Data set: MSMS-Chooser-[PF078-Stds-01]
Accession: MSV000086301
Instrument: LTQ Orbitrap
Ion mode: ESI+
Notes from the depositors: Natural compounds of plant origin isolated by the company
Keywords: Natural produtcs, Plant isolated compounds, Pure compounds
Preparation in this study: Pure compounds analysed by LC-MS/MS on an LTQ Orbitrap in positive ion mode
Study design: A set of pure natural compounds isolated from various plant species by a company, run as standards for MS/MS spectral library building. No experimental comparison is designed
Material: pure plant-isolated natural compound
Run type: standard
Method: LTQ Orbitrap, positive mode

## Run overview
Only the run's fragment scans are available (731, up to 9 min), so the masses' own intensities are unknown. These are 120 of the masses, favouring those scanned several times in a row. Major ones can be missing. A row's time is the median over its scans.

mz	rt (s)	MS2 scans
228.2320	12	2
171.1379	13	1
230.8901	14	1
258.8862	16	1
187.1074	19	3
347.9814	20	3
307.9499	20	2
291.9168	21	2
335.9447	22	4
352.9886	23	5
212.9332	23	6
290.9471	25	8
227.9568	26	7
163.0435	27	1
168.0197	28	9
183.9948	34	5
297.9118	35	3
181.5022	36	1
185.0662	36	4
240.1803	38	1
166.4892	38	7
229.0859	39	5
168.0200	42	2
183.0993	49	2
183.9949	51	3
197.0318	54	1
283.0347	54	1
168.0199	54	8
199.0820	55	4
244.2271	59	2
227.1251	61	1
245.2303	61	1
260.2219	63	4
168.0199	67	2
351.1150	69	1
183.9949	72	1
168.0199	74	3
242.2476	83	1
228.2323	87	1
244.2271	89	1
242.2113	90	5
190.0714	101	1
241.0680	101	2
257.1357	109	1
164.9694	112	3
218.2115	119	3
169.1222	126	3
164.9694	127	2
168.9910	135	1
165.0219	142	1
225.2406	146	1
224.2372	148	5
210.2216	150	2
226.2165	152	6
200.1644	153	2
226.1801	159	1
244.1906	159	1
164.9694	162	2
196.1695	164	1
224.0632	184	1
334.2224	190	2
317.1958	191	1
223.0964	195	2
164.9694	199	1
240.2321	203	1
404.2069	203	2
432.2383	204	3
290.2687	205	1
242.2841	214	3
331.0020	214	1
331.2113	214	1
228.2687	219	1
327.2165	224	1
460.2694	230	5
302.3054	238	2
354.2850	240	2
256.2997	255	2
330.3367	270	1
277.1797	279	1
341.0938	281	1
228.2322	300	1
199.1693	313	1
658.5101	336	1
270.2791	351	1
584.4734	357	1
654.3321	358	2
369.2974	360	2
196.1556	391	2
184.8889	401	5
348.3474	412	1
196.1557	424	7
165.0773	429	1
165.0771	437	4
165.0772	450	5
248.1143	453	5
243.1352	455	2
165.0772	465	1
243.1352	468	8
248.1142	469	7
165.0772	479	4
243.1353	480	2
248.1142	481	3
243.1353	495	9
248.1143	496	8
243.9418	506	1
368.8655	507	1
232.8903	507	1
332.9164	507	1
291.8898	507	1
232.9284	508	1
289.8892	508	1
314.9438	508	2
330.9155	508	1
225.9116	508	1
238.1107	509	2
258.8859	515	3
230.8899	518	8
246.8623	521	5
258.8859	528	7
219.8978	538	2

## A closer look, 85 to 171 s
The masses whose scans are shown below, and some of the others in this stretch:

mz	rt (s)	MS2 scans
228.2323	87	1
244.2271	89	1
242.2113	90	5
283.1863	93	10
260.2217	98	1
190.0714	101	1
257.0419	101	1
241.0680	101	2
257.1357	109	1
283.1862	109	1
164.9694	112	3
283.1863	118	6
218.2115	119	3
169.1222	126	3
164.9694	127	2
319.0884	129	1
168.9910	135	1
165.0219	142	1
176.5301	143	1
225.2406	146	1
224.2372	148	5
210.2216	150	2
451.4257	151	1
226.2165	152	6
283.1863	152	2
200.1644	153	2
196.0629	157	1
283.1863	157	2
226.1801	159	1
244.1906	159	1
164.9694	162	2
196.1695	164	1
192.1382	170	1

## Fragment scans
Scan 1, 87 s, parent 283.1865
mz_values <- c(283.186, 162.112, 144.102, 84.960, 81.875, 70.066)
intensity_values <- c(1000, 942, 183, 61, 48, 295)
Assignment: Likely Bis-tris propane, OCC(CO)(CO)NCCCNC(CO)(CO)CO (C11H26N2O6, [M+H]+). Likely class: Organonitrogen compounds.
Possible structures for C11H26N2O6 [M+H]+ (probability): Bis-tris propane, OCC(CO)(CO)NCCCNC(CO)(CO)CO, p=0.73; other, p=0.27
Peaks: 70.066 = C4H8N+; 144.102 = C7H14NO2+; 162.112 = C7H16NO3+; 283.186 = precursor

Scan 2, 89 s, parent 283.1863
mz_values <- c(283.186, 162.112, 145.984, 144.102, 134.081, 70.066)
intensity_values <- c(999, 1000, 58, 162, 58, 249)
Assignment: Likely Bis-tris propane, OCC(CO)(CO)NCCCNC(CO)(CO)CO (C11H26N2O6, [M+H]+). Likely class: Organonitrogen compounds.
Possible structures for C11H26N2O6 [M+H]+ (probability): Bis-tris propane, OCC(CO)(CO)NCCCNC(CO)(CO)CO, p=0.73; other, p=0.27
Peaks: 70.066 = C4H8N+; 134.081 = C5H12NO3+; 144.102 = C7H14NO2+; 162.112 = C7H16NO3+; 283.186 = precursor

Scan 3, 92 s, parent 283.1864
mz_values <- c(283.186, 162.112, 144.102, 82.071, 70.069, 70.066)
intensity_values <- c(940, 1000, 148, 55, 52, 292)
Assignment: Likely Bis-tris propane, OCC(CO)(CO)NCCCNC(CO)(CO)CO (C11H26N2O6, [M+H]+). Likely class: Organonitrogen compounds.
Possible structures for C11H26N2O6 [M+H]+ (probability): Bis-tris propane, OCC(CO)(CO)NCCCNC(CO)(CO)CO, p=0.73; other, p=0.27
Peaks: 70.066 = C4H8N+; 144.102 = C7H14NO2+; 162.112 = C7H16NO3+; 283.186 = precursor

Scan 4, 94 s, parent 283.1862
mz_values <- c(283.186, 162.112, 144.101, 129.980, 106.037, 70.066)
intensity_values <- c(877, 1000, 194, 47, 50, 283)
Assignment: Likely Bis-tris propane, OCC(CO)(CO)NCCCNC(CO)(CO)CO (C11H26N2O6, [M+H]+). Likely class: Organonitrogen compounds.
Possible structures for C11H26N2O6 [M+H]+ (probability): Bis-tris propane, OCC(CO)(CO)NCCCNC(CO)(CO)CO, p=0.73; other, p=0.27
Peaks: 70.066 = C4H8N+; 144.101 = C7H14NO2+; 162.112 = C7H16NO3+; 283.186 = precursor

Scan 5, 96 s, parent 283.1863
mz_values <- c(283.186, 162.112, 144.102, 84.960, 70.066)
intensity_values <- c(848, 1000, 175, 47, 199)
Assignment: Likely Bis-tris propane, OCC(CO)(CO)NCCCNC(CO)(CO)CO (C11H26N2O6, [M+H]+). Likely class: Organonitrogen compounds.
Possible structures for C11H26N2O6 [M+H]+ (probability): Bis-tris propane, OCC(CO)(CO)NCCCNC(CO)(CO)CO, p=0.73; other, p=0.27
Peaks: 70.066 = C4H8N+; 144.102 = C7H14NO2+; 162.112 = C7H16NO3+; 283.186 = precursor

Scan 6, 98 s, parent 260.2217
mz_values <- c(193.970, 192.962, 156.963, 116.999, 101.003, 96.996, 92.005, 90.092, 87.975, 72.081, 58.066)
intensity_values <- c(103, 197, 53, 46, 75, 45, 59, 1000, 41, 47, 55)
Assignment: Ion formula probably C14H30NO3+.
Peaks: 58.066 = C3H8N+; 72.081 = C4H10N+; 90.092 = C4H12NO+

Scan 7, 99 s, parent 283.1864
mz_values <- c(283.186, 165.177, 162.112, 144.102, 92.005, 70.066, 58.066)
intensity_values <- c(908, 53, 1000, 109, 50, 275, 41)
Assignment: Likely Bis-tris propane, OCC(CO)(CO)NCCCNC(CO)(CO)CO (C11H26N2O6, [M+H]+). Likely class: Organonitrogen compounds.
Possible structures for C11H26N2O6 [M+H]+ (probability): Bis-tris propane, OCC(CO)(CO)NCCCNC(CO)(CO)CO, p=0.73; other, p=0.27
Peaks: 58.066 = C3H8N+; 70.066 = C4H8N+; 144.102 = C7H14NO2+; 162.112 = C7H16NO3+; 283.186 = precursor

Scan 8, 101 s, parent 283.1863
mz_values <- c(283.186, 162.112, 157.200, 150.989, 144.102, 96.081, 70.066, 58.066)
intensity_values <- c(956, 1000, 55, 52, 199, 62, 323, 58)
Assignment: Likely Bis-tris propane, OCC(CO)(CO)NCCCNC(CO)(CO)CO (C11H26N2O6, [M+H]+). Likely class: Organonitrogen compounds.
Possible structures for C11H26N2O6 [M+H]+ (probability): Bis-tris propane, OCC(CO)(CO)NCCCNC(CO)(CO)CO, p=0.72; other, p=0.28
Peaks: 58.066 = C3H8N+; 70.066 = C4H8N+; 96.081 = C6H10N+; 144.102 = C7H14NO2+; 162.112 = C7H16NO3+; 283.186 = precursor

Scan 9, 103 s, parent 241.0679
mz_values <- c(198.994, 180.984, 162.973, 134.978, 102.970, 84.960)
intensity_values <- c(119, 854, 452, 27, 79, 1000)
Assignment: Likely inorganic or metal-containing ion.

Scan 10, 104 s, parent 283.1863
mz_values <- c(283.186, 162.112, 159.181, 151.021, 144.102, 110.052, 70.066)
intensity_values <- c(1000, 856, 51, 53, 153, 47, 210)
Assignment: Likely Bis-tris propane, OCC(CO)(CO)NCCCNC(CO)(CO)CO (C11H26N2O6, [M+H]+). Likely class: Organonitrogen compounds.
Possible structures for C11H26N2O6 [M+H]+ (probability): Bis-tris propane, OCC(CO)(CO)NCCCNC(CO)(CO)CO, p=0.72; other, p=0.28
Peaks: 70.066 = C4H8N+; 144.102 = C7H14NO2+; 162.112 = C7H16NO3+; 283.186 = precursor

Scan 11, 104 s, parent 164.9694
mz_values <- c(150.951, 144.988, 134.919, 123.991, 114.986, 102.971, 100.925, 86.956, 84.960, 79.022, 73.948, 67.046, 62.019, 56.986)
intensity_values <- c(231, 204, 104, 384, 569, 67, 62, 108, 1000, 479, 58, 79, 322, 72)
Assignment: Likely inorganic or metal-containing ion. This scan alone may not settle the call.

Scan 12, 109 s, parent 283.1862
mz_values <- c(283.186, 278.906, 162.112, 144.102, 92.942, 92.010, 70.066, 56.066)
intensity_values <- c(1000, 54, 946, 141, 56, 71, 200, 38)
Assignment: Likely Bis-tris propane, OCC(CO)(CO)NCCCNC(CO)(CO)CO (C11H26N2O6, [M+H]+). Likely class: Organonitrogen compounds.
Possible structures for C11H26N2O6 [M+H]+ (probability): Bis-tris propane, OCC(CO)(CO)NCCCNC(CO)(CO)CO, p=0.72; other, p=0.28
Peaks: 70.066 = C4H8N+; 144.102 = C7H14NO2+; 162.112 = C7H16NO3+; 283.186 = precursor

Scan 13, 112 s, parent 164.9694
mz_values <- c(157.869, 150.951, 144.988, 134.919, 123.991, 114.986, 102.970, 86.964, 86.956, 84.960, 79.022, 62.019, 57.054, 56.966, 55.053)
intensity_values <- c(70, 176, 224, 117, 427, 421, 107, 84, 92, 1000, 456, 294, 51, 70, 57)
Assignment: Likely inorganic or metal-containing ion. This scan alone may not settle the call.

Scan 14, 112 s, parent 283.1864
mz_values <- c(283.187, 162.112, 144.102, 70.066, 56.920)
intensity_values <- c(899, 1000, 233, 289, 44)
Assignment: Likely Bis-tris propane, OCC(CO)(CO)NCCCNC(CO)(CO)CO (C11H26N2O6, [M+H]+). Likely class: Organonitrogen compounds.
Possible structures for C11H26N2O6 [M+H]+ (probability): Bis-tris propane, OCC(CO)(CO)NCCCNC(CO)(CO)CO, p=0.73; other, p=0.27
Peaks: 70.066 = C4H8N+; 144.102 = C7H14NO2+; 162.112 = C7H16NO3+; 283.187 = precursor

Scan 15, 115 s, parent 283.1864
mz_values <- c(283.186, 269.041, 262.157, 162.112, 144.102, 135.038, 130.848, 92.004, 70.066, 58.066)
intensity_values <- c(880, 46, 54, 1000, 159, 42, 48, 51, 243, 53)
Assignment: Likely Bis-tris propane, OCC(CO)(CO)NCCCNC(CO)(CO)CO (C11H26N2O6, [M+H]+). Likely class: Organonitrogen compounds.
Possible structures for C11H26N2O6 [M+H]+ (probability): Bis-tris propane, OCC(CO)(CO)NCCCNC(CO)(CO)CO, p=0.72; other, p=0.28
Peaks: 58.066 = C3H8N+; 70.066 = C4H8N+; 144.102 = C7H14NO2+; 162.112 = C7H16NO3+; 283.186 = precursor

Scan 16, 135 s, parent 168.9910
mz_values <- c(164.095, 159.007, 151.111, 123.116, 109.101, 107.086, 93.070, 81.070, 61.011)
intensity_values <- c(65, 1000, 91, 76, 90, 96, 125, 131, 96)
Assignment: No confident match or formula.

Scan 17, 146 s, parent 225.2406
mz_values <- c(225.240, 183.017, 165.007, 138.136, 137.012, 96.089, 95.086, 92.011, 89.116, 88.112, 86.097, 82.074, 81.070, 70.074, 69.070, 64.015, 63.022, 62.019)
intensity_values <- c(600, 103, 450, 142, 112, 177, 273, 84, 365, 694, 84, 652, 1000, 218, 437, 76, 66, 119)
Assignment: Composition C15H30N+; not identified further. The selected precursor is its M+1 isotope peak.

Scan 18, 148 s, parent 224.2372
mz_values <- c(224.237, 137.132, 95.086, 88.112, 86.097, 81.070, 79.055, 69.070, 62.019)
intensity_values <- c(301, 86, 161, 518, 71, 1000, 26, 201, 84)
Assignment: Composition C15H30N+; not identified further.
Peaks: 69.070 = C5H9+; 81.070 = C6H9+; 86.097 = C5H12N+; 88.112 = C5H14N+; 95.086 = C7H11+; 137.132 = C10H17+ (loss of C5H13N); 224.237 = precursor

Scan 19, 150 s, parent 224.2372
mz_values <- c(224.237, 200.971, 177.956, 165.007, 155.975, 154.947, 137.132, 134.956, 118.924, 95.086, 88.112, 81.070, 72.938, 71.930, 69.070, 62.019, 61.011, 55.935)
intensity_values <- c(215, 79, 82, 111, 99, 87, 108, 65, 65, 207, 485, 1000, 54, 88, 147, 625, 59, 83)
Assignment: Likely formula C15H29N ([M+H]+, ion C15H30N+).
Peaks: 69.070 = C5H9+; 81.070 = C6H9+; 88.112 = C5H14N+; 95.086 = C7H11+; 137.132 = C10H17+ (loss of C5H13N); 224.237 = precursor

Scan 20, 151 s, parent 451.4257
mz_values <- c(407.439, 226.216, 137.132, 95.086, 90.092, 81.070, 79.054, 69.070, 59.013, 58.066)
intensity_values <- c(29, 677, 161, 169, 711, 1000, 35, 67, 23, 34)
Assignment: Possibly a dimer of the ion at 226.216. Formula candidates: C28H55N2O2+, score 0.85. If right, neutral C28H54N2O2, [M+H]+. If C28H55N2O2+: fragment formulas: 226.216 C14H28NO+, 137.132 C10H17+, 95.086 C7H11+, 90.092 C4H12NO+, 81.070 C6H9+, 69.070 C5H9+.

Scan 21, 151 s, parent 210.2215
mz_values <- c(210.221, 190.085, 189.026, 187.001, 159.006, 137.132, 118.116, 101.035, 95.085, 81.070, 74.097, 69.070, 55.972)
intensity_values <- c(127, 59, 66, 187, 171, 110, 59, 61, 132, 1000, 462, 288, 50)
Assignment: Likely formula C14H27N ([M+H]+, ion C14H28N+).
Possible structures for C14H27N [M+H]+ (probability): N-butyl-3,7-dimethylocta-2,6-dien-1-amine, CCCCNCC=C(C)CCC=C(C)C, p=0.15; N,N-diethyl-3,7-dimethylocta-2,6-dien-1-amine, CCN(CC)CC=C(C)CCC=C(C)C, p=0.08; other, p=0.77
Peaks: 69.070 = C5H9+; 74.097 = C4H12N+; 81.070 = C6H9+; 95.085 = C7H11+; 137.132 = C10H17+ (loss of C4H11N); 210.221 = precursor

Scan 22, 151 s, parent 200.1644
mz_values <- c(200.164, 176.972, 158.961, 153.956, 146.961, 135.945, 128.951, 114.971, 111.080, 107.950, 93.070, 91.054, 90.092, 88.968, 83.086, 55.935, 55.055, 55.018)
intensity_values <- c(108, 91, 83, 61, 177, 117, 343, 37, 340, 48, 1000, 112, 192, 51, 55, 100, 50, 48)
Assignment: Likely formula C11H21NO2 ([M+H]+, ion C11H22NO2+).
Peaks: 55.018 = C3H3O+; 55.055 = C4H7+; 83.086 = C6H11+; 90.092 = C4H12NO+; 91.054 = C7H7+; 93.070 = C7H9+; 111.080 = C7H11O+ (loss of C4H11NO); 200.164 = precursor

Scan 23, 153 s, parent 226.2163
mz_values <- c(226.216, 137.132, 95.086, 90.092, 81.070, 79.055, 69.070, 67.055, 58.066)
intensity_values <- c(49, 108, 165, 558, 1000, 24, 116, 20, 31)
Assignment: Composition C14H28NO+; not identified further.
Peaks: 69.070 = C5H9+; 81.070 = C6H9+; 90.092 = C4H12NO+; 95.086 = C7H11+; 137.132 = C10H17+ (loss of C4H11NO); 226.216 = precursor

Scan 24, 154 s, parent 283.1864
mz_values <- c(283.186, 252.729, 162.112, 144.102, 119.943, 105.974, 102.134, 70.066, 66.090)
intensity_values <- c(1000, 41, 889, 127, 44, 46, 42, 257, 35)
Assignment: Likely Bis-tris propane, OCC(CO)(CO)NCCCNC(CO)(CO)CO (C11H26N2O6, [M+H]+). Likely class: Organonitrogen compounds.
Possible structures for C11H26N2O6 [M+H]+ (probability): Bis-tris propane, OCC(CO)(CO)NCCCNC(CO)(CO)CO, p=0.72; other, p=0.28
Peaks: 70.066 = C4H8N+; 144.102 = C7H14NO2+; 162.112 = C7H16NO3+; 283.186 = precursor

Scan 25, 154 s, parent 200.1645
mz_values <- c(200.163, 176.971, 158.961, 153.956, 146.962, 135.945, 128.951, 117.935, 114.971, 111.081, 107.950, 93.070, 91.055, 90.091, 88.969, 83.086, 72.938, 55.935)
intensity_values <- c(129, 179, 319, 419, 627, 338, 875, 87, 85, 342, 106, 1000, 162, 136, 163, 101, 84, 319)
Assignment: Likely formula C11H21NO2 ([M+H]+, ion C11H22NO2+). Much of the strong signal is not assigned to this ion.

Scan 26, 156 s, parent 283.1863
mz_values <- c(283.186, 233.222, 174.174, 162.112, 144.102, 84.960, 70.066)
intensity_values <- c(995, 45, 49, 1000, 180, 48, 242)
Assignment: Likely Bis-tris propane, OCC(CO)(CO)NCCCNC(CO)(CO)CO (C11H26N2O6, [M+H]+).
Possible structures for C11H26N2O6 [M+H]+ (probability): Bis-tris propane, OCC(CO)(CO)NCCCNC(CO)(CO)CO, p=0.73; other, p=0.27
Peaks: 70.066 = C4H8N+; 144.102 = C7H14NO2+; 162.112 = C7H16NO3+; 283.186 = precursor

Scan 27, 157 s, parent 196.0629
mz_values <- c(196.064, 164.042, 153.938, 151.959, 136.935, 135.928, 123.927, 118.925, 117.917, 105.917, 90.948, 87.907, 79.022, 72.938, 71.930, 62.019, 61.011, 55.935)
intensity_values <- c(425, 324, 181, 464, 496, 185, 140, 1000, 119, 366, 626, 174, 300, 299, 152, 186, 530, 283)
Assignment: Ion formula probably C6H14NO4S+. This spectrum alone may not be enough to confirm it. Much of the strong signal is not assigned to this ion.

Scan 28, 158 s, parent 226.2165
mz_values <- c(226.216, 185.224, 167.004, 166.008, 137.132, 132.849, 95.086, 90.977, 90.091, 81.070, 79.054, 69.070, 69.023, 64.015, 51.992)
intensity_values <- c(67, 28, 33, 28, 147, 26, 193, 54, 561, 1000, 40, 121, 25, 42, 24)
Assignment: Likely formula C14H27NO ([M+H]+, ion C14H28NO+).
Possible structures for C14H27NO [M+H]+ (probability): CC(C)=CCCC(C)=CCNC(C)(C)CO, p=0.10; 4-[[(2E)-3,7-dimethylocta-2,6-dienyl]amino]butan-2-ol, CC(C)=CCCC(C)=CCNCCC(C)O, p=0.04; N-(3,7-dimethylocta-2,6-dienoxy)-N-ethylethanamine, CCN(CC)OCC=C(C)CCC=C(C)C, p=0.04; other, p=0.82
Peaks: 69.070 = C5H9+; 79.054 = C6H7+; 81.070 = C6H9+; 90.091 = C4H12NO+; 95.086 = C7H11+; 137.132 = C10H17+ (loss of C4H11NO); 226.216 = precursor

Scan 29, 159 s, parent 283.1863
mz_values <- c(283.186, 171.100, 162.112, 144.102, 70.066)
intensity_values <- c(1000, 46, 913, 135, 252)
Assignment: Likely Bis-tris propane, OCC(CO)(CO)NCCCNC(CO)(CO)CO (C11H26N2O6, [M+H]+). Likely class: Organonitrogen compounds.
Possible structures for C11H26N2O6 [M+H]+ (probability): Bis-tris propane, OCC(CO)(CO)NCCCNC(CO)(CO)CO, p=0.73; other, p=0.27
Peaks: 70.066 = C4H8N+; 144.102 = C7H14NO2+; 162.112 = C7H16NO3+; 283.186 = precursor

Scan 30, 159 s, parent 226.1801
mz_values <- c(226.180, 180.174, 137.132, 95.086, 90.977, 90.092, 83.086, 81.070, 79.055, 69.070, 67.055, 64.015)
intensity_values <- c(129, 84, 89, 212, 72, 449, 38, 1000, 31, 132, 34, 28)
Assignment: C13H23NO2, [M+H]+: CC(C)=CCCC(C)=CCNC(C)C(=O)O or an isomer (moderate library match). Ambiguous: *NC(C)C(=O)O with * = one 10:2 alkyl chain fits too.
Peaks: 67.055 = C5H7+; 69.070 = C5H9+; 79.055 = C6H7+; 81.070 = C6H9+; 95.086 = C7H11+; 137.132 = C10H17+ (loss of C3H7NO2); 226.180 = precursor

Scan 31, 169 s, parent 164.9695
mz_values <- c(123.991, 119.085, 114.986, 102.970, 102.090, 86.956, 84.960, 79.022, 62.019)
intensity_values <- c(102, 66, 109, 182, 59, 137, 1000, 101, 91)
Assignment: Likely inorganic or metal-containing ion.

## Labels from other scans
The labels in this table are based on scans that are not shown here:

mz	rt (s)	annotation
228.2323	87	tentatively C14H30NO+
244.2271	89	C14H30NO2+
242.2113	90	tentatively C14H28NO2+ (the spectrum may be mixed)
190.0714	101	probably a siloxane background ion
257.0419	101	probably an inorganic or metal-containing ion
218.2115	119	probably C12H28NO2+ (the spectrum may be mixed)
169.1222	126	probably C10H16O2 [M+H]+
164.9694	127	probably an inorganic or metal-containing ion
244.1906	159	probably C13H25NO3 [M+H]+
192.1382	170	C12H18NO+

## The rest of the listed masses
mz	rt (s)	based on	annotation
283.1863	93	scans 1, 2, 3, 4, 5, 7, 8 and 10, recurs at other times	likely Bis-tris propane, C11H26N2O6 [M+H]+, usually a lab contaminant (perhaps background, or a peak's tail)
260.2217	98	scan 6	tentatively C14H30NO3+
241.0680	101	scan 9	probably an inorganic or metal-containing ion
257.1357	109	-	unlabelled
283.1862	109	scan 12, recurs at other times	likely Bis-tris propane, C11H26N2O6 [M+H]+, usually a lab contaminant (perhaps background, or a peak's tail)
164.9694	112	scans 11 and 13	probably an inorganic or metal-containing ion
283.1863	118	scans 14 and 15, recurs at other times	likely Bis-tris propane, C11H26N2O6 [M+H]+, usually a lab contaminant (perhaps background, or a peak's tail)
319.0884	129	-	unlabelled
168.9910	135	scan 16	unlabelled
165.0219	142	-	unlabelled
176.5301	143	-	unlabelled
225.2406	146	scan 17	perhaps an isotope peak of C15H30N+
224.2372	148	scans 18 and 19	probably C15H29N [M+H]+
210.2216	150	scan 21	probably C14H27N [M+H]+
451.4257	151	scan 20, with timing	probably [2M+H]+ of the molecule that gives 226.2165 (C14H27NO)
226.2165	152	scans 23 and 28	probably C14H27NO [M+H]+
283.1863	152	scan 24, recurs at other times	likely Bis-tris propane, C11H26N2O6 [M+H]+, usually a lab contaminant (perhaps background, or a peak's tail)
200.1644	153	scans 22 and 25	probably C11H21NO2 [M+H]+
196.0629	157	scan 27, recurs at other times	tentatively C6H14NO4S+ (the spectrum may be mixed) (perhaps background, or a peak's tail)
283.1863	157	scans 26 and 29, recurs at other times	likely Bis-tris propane, C11H26N2O6 [M+H]+, usually a lab contaminant (perhaps background, or a peak's tail)
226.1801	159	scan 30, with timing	tentatively CC(C)=CCCC(C)=CCNC(C)C(=O)O or an isomer, C13H23NO2 [M+H]+, though it may just be [M+H-H2O]+ of the molecule that gives 244.1906 (C13H25NO3)
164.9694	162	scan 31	probably an inorganic or metal-containing ion
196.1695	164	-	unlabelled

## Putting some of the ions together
- At 152 s, 2 masses probably come from one molecule, C14H27NO: 226.2165 [M+H]+ and 451.4257 [2M+H]+.